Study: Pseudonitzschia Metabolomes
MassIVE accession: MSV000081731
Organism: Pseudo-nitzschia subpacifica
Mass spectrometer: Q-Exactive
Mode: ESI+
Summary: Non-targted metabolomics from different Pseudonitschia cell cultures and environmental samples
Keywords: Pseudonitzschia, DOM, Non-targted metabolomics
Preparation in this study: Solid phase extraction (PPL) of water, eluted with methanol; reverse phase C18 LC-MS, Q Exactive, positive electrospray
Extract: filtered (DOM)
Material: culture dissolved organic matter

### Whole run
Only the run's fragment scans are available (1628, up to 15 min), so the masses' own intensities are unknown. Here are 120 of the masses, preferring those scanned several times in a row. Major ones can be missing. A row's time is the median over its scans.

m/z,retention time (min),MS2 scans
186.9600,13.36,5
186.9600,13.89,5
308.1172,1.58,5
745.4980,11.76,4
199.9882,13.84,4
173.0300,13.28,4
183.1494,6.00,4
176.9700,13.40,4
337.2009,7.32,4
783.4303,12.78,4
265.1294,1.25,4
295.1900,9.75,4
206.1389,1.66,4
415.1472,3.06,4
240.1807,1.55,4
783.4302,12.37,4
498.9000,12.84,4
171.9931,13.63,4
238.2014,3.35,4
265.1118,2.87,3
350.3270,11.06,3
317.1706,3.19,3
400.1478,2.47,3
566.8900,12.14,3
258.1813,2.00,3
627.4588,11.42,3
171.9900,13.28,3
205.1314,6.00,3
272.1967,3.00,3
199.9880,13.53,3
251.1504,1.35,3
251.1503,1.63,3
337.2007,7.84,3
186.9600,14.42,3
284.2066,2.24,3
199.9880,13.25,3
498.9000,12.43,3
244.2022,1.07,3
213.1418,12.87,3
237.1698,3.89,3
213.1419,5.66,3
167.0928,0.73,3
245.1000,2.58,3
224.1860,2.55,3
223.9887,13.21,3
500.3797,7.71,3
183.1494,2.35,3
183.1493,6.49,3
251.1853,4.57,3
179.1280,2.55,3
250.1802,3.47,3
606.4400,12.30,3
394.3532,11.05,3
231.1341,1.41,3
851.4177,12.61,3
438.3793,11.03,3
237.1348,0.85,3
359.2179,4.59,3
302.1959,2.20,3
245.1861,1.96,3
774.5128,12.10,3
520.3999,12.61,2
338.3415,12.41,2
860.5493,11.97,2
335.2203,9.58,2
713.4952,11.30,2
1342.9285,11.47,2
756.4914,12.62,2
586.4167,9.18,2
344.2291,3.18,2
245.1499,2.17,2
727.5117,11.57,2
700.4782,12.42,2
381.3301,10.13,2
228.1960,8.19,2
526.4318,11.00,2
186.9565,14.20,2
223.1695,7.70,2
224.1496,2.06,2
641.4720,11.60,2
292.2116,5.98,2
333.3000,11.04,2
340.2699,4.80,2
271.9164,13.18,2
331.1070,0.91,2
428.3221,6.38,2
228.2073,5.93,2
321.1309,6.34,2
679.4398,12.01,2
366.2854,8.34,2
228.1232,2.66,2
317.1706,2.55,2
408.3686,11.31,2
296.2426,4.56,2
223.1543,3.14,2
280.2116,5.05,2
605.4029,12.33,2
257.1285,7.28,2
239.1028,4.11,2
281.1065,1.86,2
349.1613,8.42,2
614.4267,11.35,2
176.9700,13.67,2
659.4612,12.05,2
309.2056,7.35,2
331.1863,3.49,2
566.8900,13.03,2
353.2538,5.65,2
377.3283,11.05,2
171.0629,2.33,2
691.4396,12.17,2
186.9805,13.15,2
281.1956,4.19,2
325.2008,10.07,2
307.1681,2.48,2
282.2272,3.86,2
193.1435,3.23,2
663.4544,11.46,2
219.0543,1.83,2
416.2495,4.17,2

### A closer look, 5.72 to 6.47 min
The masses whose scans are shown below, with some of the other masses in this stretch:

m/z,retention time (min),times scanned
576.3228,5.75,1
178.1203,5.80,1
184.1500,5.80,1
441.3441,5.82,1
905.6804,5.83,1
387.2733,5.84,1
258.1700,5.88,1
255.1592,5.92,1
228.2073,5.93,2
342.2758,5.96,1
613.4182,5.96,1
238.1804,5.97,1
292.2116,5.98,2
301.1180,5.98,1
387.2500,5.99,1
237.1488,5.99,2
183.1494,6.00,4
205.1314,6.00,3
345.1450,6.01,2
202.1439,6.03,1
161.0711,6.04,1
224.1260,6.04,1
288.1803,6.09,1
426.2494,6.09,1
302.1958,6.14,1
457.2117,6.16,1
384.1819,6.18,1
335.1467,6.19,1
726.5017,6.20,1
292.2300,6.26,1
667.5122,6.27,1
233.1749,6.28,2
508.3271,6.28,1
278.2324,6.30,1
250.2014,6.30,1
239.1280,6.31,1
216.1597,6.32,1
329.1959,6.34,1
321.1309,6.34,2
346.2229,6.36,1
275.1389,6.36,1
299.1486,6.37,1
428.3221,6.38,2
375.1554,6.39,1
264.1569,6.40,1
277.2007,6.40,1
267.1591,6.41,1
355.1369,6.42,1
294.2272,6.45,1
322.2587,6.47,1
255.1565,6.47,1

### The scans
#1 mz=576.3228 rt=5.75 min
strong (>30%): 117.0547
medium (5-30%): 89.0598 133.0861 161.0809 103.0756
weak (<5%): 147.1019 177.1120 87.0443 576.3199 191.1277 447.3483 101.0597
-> Likely formula C24H46O14 ([M+NH4]+, ion C24H50NO14+). Class: Carboxylic acids and derivatives.
Candidates for C24H46O14 [M+NH4]+, with the chance of each: O=C(O)CCOCCOCCOCCOCCOCCOCCOCCOCCOCCOCCC(=O)O: 24% | COC(=O)COCCOCCOCCOCCOCCOCCOCCOCCOCCOCC(=O)OC: 22% | other: 54%
Peaks: 576.3199 = precursor | 161.0809 = C7H13O4+ | 147.1019 = C7H15O3+ | 133.0861 = C6H13O3+ | 117.0547 = C5H9O3+ | 103.0756 = C5H11O2+ | 89.0598 = C4H9O2+

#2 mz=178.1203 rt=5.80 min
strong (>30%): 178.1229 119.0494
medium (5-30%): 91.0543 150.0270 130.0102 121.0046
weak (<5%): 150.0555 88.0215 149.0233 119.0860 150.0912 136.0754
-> Composition C11H16NO+; not identified further.
Peaks: 178.1229 = precursor | 119.0860 = C9H11+ | 119.0494 = C8H7O+ | 91.0543 = C7H7+

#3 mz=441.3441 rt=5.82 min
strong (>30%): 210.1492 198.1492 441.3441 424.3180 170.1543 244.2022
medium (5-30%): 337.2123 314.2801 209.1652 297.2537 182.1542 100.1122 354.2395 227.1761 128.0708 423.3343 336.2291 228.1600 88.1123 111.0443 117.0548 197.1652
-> Likely formula C23H44N4O4 ([M+H]+, ion C23H45N4O4+).
Peaks: 441.3441 = precursor | 424.3180 = C23H42N3O4+ | 423.3343 = C23H43N4O3+ | 354.2395 = C18H32N3O4+ | 336.2291 = C20H32O4+• | 314.2801 = C17H36N3O2+ | 297.2537 = C17H33N2O2+ | 244.2022 = C12H26N3O2+ | 228.1600 = C12H22NO3+ | 227.1761 = C12H23N2O2+ | 210.1492 = C12H20NO2+ | 209.1652 = C12H21N2O+ | 198.1492 = C11H20NO2+ | 197.1652 = C11H21N2O+ | 182.1542 = C11H20NO+ | 170.1543 = C10H20NO+ | 128.0708 = C6H10NO2+ | 117.0548 = C5H9O3+ | 111.0443 = C6H7O2+ | 100.1122 = C6H14N+ | 88.1123 = C5H14N+

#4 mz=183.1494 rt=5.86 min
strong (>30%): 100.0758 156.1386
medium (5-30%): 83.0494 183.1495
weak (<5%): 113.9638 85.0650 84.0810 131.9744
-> Composition C10H19N2O+; not identified further.
Peaks: 183.1495 = precursor | 156.1386 = C9H18NO+ | 100.0758 = C5H10NO+ | 83.0494 = C5H7O+

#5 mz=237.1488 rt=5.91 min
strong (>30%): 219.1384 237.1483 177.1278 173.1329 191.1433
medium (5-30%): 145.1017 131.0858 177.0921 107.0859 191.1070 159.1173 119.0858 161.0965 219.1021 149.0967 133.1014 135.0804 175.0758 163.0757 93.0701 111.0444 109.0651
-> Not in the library, but it fragments like parthenolide (C=C1C(=O)OC2C1CCC(C)=CCCC1(C)OC21) offset by -12.0000 = -C. Formula C14H20O3, [M+H]+. The scaffold is a hypothesis.
Peaks: 237.1483 = precursor | 219.1384 = C14H19O2+ | 191.1433 = C13H19O+ | 191.1070 = C12H15O2+ | 177.1278 = C12H17O+ | 177.0921 = C11H13O2+ | 175.0758 = C11H11O2+ | 173.1329 = C13H17+ | 163.0757 = C10H11O2+ | 161.0965 = C11H13O+ | 159.1173 = C12H15+ | 149.0967 = C10H13O+ | 145.1017 = C11H13+ | 135.0804 = C9H11O+ | 133.1014 = C10H13+ | 131.0858 = C10H11+ | 119.0858 = C9H11+ | 109.0651 = C7H9O+ | 107.0859 = C8H11+ | 93.0701 = C7H9+

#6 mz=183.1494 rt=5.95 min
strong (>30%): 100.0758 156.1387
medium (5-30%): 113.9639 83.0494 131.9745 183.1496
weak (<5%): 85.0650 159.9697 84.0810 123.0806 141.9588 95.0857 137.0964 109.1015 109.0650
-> Likely formula C10H18N2O ([M+H]+, ion C10H19N2O+).
Peaks: 183.1496 = precursor | 156.1387 = C9H18NO+ | 100.0758 = C5H10NO+ | 83.0494 = C5H7O+

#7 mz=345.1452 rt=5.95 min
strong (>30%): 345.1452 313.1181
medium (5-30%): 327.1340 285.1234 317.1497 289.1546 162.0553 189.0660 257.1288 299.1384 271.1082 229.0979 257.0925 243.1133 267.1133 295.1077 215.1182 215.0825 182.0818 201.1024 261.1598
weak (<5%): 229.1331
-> Likely formula C18H20N2O5 ([M+H]+, ion C18H21N2O5+).
Peaks: 345.1452 = precursor | 327.1340 = C18H19N2O4+ | 317.1497 = C17H21N2O4+ | 313.1181 = C17H17N2O4+ | 299.1384 = C17H19N2O3+ | 295.1077 = C17H15N2O3+ | 289.1546 = C16H21N2O3+ | 285.1234 = C16H17N2O3+ | 271.1082 = C15H15N2O3+ | 267.1133 = C16H15N2O2+ | 261.1598 = C15H21N2O2+ | 257.1288 = C15H17N2O2+ | 257.0925 = C14H13N2O3+ | 243.1133 = C14H15N2O2+ | 229.1331 = C14H17N2O+ | 229.0979 = C13H13N2O2+ | 215.1182 = C13H15N2O+ | 215.0825 = C12H11N2O2+ | 201.1024 = C12H13N2O+ | 189.0660 = C10H9N2O2+ | 182.0818 = C9H12NO3+ | 162.0553 = C9H8NO2+

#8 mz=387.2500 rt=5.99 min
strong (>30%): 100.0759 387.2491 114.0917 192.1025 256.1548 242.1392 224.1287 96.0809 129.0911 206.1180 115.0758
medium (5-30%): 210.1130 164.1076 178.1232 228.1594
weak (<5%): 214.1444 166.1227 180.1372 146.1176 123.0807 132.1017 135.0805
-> Likely formula C19H34N2O6 ([M+H]+, ion C19H35N2O6+).
Peaks: 387.2491 = precursor | 256.1548 = C13H22NO4+ | 242.1392 = C12H20NO4+ | 228.1594 = C12H22NO3+ | 224.1287 = C12H18NO3+ | 214.1444 = C11H20NO3+ | 210.1130 = C11H16NO3+ | 206.1180 = C12H16NO2+ | 192.1025 = C11H14NO2+ | 178.1232 = C11H16NO+ | 164.1076 = C10H14NO+ | 129.0911 = C7H13O2+ | 115.0758 = C6H11O2+ | 114.0917 = C6H12NO+ | 100.0759 = C5H10NO+ | 96.0809 = C6H10N+

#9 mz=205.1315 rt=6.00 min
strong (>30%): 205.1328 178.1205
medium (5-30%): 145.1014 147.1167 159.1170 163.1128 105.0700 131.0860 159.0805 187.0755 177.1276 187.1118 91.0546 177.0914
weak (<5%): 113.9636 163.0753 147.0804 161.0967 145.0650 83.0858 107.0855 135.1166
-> Elutes with scan 6, and together they fit one molecule, C10H18N2O, as [M+H]+ there and [M+Na]+ here. That would make the ion C10H18N2NaO+.
Peaks: 205.1328 = precursor | 178.1205 = C9H17NNaO+ | 131.0860 = C10H11+ | 105.0700 = C8H9+ | 91.0546 = C7H7+

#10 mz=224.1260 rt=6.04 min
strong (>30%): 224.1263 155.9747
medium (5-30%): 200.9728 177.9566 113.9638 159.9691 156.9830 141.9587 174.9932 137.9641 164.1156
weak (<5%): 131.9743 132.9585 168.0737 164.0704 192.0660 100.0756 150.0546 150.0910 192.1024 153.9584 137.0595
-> Composition C10H19NNaO3+; not identified further. This ion alone may not settle the call. Some main peaks are unassigned, so the spectrum may be mixed.

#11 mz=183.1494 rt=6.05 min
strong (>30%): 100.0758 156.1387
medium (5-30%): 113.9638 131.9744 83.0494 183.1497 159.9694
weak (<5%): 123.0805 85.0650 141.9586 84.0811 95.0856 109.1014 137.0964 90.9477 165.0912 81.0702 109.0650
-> Likely formula C10H18N2O ([M+H]+, ion C10H19N2O+).
Peaks: 183.1497 = precursor | 156.1387 = C9H18NO+ | 123.0805 = C8H11O+ | 100.0758 = C5H10NO+ | 83.0494 = C5H7O+

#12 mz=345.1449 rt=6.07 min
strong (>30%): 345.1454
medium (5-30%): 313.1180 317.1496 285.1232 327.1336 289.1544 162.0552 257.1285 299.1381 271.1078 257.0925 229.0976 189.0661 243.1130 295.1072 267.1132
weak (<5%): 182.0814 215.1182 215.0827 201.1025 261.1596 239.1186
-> Likely formula C18H20N2O5 ([M+H]+, ion C18H21N2O5+).
Peaks: 345.1454 = precursor | 327.1336 = C18H19N2O4+ | 317.1496 = C17H21N2O4+ | 313.1180 = C17H17N2O4+ | 295.1072 = C17H15N2O3+ | 289.1544 = C16H21N2O3+ | 285.1232 = C16H17N2O3+ | 271.1078 = C15H15N2O3+ | 267.1132 = C16H15N2O2+ | 261.1596 = C15H21N2O2+ | 257.1285 = C15H17N2O2+ | 257.0925 = C14H13N2O3+ | 243.1130 = C14H15N2O2+ | 239.1186 = C15H15N2O+ | 229.0976 = C13H13N2O2+ | 215.1182 = C13H15N2O+ | 215.0827 = C12H11N2O2+ | 201.1025 = C12H13N2O+ | 189.0661 = C10H9N2O2+ | 182.0814 = C9H12NO3+ | 162.0552 = C9H8NO2+

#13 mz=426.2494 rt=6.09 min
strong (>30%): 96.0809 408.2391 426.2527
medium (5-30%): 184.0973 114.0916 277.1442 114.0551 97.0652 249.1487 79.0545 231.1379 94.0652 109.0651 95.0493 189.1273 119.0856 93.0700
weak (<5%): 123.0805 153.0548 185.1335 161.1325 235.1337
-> Composition C22H36NO7+; not identified further.
Peaks: 426.2527 = precursor | 408.2391 = C22H34NO6+ | 277.1442 = C16H21O4+ | 249.1487 = C15H21O3+ | 231.1379 = C15H19O2+ | 189.1273 = C13H17O+ | 184.0973 = C9H14NO3+ | 123.0805 = C8H11O+ | 119.0856 = C9H11+ | 114.0916 = C6H12NO+ | 114.0551 = C5H8NO2+ | 109.0651 = C7H9O+ | 97.0652 = C6H9O+ | 96.0809 = C6H10N+ | 95.0493 = C6H7O+ | 94.0652 = C6H8N+ | 93.0700 = C7H9+ | 79.0545 = C6H7+

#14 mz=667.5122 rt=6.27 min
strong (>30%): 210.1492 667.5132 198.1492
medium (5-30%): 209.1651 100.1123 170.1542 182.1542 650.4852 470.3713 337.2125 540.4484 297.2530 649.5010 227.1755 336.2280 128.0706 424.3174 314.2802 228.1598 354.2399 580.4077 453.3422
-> Likely formula C35H66N6O6 ([M+H]+, ion C35H67N6O6+).
Peaks: 667.5132 = precursor | 650.4852 = C35H64N5O6+ | 649.5010 = C35H65N6O5+ | 580.4077 = C30H54N5O6+ | 540.4484 = C29H58N5O4+ | 470.3713 = C24H48N5O4+ | 424.3174 = C23H42N3O4+ | 354.2399 = C18H32N3O4+ | 337.2125 = C18H29N2O4+ | 336.2280 = C18H30N3O3+ | 314.2802 = C17H36N3O2+ | 228.1598 = C12H22NO3+ | 227.1755 = C12H23N2O2+ | 210.1492 = C12H20NO2+ | 209.1651 = C12H21N2O+ | 198.1492 = C11H20NO2+ | 182.1542 = C11H20NO+ | 170.1542 = C10H20NO+ | 128.0706 = C6H10NO2+ | 100.1123 = C6H14N+

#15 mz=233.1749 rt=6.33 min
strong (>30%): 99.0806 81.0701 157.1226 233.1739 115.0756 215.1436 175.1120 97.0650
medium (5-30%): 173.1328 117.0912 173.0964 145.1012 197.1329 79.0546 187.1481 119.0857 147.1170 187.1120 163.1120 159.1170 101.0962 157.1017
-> Composition C12H25O4+; not identified further.
Peaks: 233.1739 = precursor | 163.1120 = C11H15O+ | 157.1226 = C9H17O2+ | 147.1170 = C11H15+ | 145.1012 = C11H13+ | 119.0857 = C9H11+ | 117.0912 = C6H13O2+ | 115.0756 = C6H11O2+ | 101.0962 = C6H13O+ | 99.0806 = C6H11O+ | 97.0650 = C6H9O+ | 81.0701 = C6H9+ | 79.0546 = C6H7+

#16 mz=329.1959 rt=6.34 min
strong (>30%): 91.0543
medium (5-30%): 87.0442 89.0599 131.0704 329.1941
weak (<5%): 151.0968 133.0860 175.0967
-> Ion formula probably C17H29O6+.
Peaks: 329.1941 = precursor | 151.0968 = C6H15O4+ | 131.0704 = C6H11O3+ | 91.0543 = C7H7+ | 89.0599 = C4H9O2+ | 87.0442 = C4H7O2+

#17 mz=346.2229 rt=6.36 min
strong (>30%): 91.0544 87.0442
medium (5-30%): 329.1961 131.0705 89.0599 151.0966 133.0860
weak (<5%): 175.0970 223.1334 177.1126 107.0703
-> Tentatively OCCOCCOCCOCCOCCOCc1ccccc1 (C17H28O6, [M+NH4]+).
Candidates for C17H28O6 [M+NH4]+, with the chance of each: OCCOCCOCCOCCOCCOCc1ccccc1: 68% | other: 32%
Peaks: 329.1961 = C17H29O6+ | 175.0970 = C8H15O4+ | 151.0966 = C6H15O4+ | 133.0860 = C6H13O3+ | 131.0705 = C6H11O3+ | 91.0544 = C7H7+ | 89.0599 = C4H9O2+ | 87.0442 = C4H7O2+

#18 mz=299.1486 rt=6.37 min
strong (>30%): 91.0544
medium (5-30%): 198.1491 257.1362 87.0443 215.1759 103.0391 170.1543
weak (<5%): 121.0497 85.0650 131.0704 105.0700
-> Ion formula probably C15H23O6+. This ion alone may not settle the call.
Peaks: 103.0391 = C4H7O3+ | 91.0544 = C7H7+ | 87.0443 = C4H7O2+

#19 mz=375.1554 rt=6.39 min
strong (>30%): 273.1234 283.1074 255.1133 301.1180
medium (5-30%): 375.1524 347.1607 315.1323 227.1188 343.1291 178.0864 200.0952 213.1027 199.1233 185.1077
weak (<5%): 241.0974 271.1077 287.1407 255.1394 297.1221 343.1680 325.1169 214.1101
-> Likely formula C19H22N2O6 ([M+H]+, ion C19H23N2O6+).
Peaks: 375.1524 = precursor | 347.1607 = C18H23N2O5+ | 343.1291 = C18H19N2O5+ | 301.1180 = C16H17N2O4+ | 283.1074 = C16H15N2O3+ | 273.1234 = C15H17N2O3+ | 255.1133 = C15H15N2O2+ | 227.1188 = C14H15N2O+ | 213.1027 = C13H13N2O+ | 199.1233 = C13H15N2+ | 185.1077 = C12H13N2+ | 178.0864 = C10H12NO2+

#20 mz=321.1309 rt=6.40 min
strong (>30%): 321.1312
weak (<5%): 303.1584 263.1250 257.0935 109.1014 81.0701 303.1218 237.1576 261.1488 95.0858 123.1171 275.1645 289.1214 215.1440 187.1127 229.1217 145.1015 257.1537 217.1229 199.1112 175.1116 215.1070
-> Likely formula C15H22O6 ([M+Na]+, ion C15H22NaO6+).
Peaks: 321.1312 = precursor | 263.1250 = C13H20NaO4+ | 229.1217 = C15H17O2+ | 217.1229 = C14H17O2+ | 215.1070 = C14H15O2+ | 199.1112 = C14H15O+ | 187.1127 = C13H15O+ | 175.1116 = C12H15O+ | 145.1015 = C11H13+ | 123.1171 = C9H15+ | 109.1014 = C8H13+ | 95.0858 = C7H11+ | 81.0701 = C6H9+

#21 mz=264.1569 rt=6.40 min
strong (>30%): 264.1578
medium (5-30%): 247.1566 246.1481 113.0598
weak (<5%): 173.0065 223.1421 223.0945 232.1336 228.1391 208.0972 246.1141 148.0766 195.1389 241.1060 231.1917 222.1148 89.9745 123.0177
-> Composition C13H23NNaO3+; not identified further. This ion alone may not settle the call.

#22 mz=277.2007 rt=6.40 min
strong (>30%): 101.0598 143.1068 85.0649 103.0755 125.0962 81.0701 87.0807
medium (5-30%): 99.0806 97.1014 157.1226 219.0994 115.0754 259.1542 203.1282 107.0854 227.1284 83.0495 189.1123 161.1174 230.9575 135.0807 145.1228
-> Ion formula probably C14H29O5+. This ion alone may not settle the call.
Peaks: 203.1282 = C10H19O4+ | 189.1123 = C9H17O4+ | 161.1174 = C8H17O3+ | 157.1226 = C9H17O2+ | 145.1228 = C8H17O2+ | 143.1068 = C8H15O2+ | 135.0807 = C9H11O+ | 125.0962 = C8H13O+ | 115.0754 = C6H11O2+ | 107.0854 = C8H11+ | 103.0755 = C5H11O2+ | 101.0598 = C5H9O2+ | 99.0806 = C6H11O+ | 97.1014 = C7H13+ | 87.0807 = C5H11O+ | 85.0649 = C5H9O+ | 83.0495 = C5H7O+ | 81.0701 = C6H9+

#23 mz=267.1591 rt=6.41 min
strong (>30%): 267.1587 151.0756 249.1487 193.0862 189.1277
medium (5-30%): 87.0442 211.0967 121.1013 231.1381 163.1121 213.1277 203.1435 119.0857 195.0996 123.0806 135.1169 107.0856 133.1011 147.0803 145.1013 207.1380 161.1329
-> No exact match. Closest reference: Walleminone, C=C1CC(O)C(O)C(C)C(=O)CC2C1CC2(C)C ([M+H]+ 253.1798), shifted by +13.9793 (+O -H2). So [M+H]+ of C15H22O4. The formula is firmer than the structure.
Peaks: 267.1587 = precursor | 249.1487 = C15H21O3+ | 231.1381 = C15H19O2+ | 211.0967 = C11H15O4+ | 207.1380 = C13H19O2+ | 203.1435 = C14H19O+ | 193.0862 = C11H13O3+ | 189.1277 = C13H17O+ | 163.1121 = C11H15O+ | 161.1329 = C12H17+ | 151.0756 = C9H11O2+ | 147.0803 = C10H11O+ | 145.1013 = C11H13+ | 135.1169 = C10H15+ | 133.1011 = C10H13+ | 123.0806 = C8H11O+ | 121.1013 = C9H13+ | 119.0857 = C9H11+ | 107.0856 = C8H11+

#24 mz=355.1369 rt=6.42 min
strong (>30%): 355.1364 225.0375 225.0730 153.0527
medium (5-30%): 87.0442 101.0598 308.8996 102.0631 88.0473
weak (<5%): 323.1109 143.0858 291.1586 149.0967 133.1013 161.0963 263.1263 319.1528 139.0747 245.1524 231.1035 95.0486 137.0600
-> Likely formula C15H24O8 ([M+Na]+, ion C15H24NaO8+).
Peaks: 355.1364 = precursor | 323.1109 = C14H20NaO7+ | 263.1263 = C13H20NaO4+ | 225.0730 = C9H14NaO5+ | 225.0375 = C8H10NaO6+ | 161.0963 = C11H13O+ | 153.0527 = C6H10NaO3+ | 149.0967 = C10H13O+ | 143.0858 = C11H11+ | 139.0747 = C8H11O2+ | 137.0600 = C8H9O2+ | 133.1013 = C10H13+ | 101.0598 = C5H9O2+ | 95.0486 = C6H7O+ | 87.0442 = C4H7O2+

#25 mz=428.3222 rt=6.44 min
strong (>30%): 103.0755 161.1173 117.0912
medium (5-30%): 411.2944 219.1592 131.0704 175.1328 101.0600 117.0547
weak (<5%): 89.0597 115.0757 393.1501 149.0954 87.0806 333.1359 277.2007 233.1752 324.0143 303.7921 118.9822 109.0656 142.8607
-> Likely formula C20H42O8 ([M+NH4]+, ion C20H46NO8+). Class: Glycerolipids.
Peaks: 411.2944 = C20H43O8+ | 219.1592 = C11H23O4+ | 175.1328 = C9H19O3+ | 161.1173 = C8H17O3+ | 131.0704 = C6H11O3+ | 117.0912 = C6H13O2+ | 117.0547 = C5H9O3+ | 103.0755 = C5H11O2+ | 101.0600 = C5H9O2+

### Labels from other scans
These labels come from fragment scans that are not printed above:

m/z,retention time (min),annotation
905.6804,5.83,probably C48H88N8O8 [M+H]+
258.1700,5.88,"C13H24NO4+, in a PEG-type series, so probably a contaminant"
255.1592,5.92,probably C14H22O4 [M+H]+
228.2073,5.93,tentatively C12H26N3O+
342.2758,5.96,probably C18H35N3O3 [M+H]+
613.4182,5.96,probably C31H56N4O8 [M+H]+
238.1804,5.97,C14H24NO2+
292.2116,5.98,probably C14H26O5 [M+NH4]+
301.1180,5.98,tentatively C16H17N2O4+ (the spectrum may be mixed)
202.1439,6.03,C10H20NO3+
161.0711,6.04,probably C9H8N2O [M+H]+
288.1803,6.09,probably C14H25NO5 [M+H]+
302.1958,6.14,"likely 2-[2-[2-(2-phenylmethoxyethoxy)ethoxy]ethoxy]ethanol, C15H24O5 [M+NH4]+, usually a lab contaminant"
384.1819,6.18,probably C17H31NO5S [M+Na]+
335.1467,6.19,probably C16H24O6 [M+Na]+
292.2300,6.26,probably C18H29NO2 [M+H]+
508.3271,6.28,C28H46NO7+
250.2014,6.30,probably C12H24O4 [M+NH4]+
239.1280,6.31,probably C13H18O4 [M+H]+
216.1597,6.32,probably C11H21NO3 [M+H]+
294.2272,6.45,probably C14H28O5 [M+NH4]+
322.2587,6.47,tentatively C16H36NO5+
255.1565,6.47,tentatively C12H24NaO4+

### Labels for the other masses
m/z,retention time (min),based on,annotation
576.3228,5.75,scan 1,probably C24H46O14 [M+NH4]+
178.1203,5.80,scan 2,C11H16NO+
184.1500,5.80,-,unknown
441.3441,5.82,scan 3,probably C23H44N4O4 [M+H]+
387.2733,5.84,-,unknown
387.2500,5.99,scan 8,probably C19H34N2O6 [M+H]+
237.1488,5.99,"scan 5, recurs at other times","probably C14H20O3 [M+H]+ (perhaps background, or a peak's tail)"
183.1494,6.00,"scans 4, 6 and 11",probably C10H18N2O [M+H]+
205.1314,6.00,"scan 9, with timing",probably [M+Na]+ of the molecule that gives 183.1494 (C10H18N2O)
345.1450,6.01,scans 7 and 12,probably C18H20N2O5 [M+H]+
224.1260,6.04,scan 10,probably C10H19NNaO3+ (the spectrum may be mixed)
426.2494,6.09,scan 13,C22H36NO7+
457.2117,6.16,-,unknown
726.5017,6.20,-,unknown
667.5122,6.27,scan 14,probably C35H66N6O6 [M+H]+
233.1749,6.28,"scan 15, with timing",probably [M+H]+ of the molecule that gives 250.2014 (C12H24O4)
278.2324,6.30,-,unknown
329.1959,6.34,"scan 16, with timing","probably [M+H]+ of the molecule that gives 346.2229 (tentatively OCCOCCOCCOCCOCCOCc1ccccc1), usually a lab contaminant"
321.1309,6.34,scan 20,probably C15H22O6 [M+Na]+
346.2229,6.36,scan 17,"tentatively OCCOCCOCCOCCOCCOCc1ccccc1, C17H28O6 [M+NH4]+, usually a lab contaminant"
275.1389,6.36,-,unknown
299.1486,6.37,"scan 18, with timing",probably [M+H]+ of the molecule that gives 321.1309 (C15H22O6)
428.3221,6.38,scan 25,probably C20H42O8 [M+NH4]+
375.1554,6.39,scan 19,probably C19H22N2O6 [M+H]+
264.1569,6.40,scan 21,probably C13H23NNaO3+
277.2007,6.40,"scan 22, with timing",probably [M+H]+ of the molecule that gives 294.2272 (C14H28O5)
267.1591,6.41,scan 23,probably C15H22O4 [M+H]+
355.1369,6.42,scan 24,probably C15H24O8 [M+Na]+

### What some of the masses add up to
- At 6.00 min, 2 masses probably come from one molecule, C10H18N2O: 183.1494 [M+H]+ and 205.1314 [M+Na]+.
- At 6.30 min, 2 masses probably come from one molecule, C12H24O4: 250.2014 [M+NH4]+ and 233.1749 [M+H]+.
- At 6.34 min, 2 masses probably come from one molecule, C15H22O6: 321.1309 [M+Na]+ and 299.1486 [M+H]+.
- At 6.36 min, 2 masses probably come from one molecule, tentatively OCCOCCOCCOCCOCCOCc1ccccc1 (C17H28O6), usually a lab contaminant: 346.2229 [M+NH4]+ and 329.1959 [M+H]+.
- At 6.45 min, 2 masses probably come from one molecule, C14H28O5: 294.2272 [M+NH4]+ and 277.2007 [M+H]+.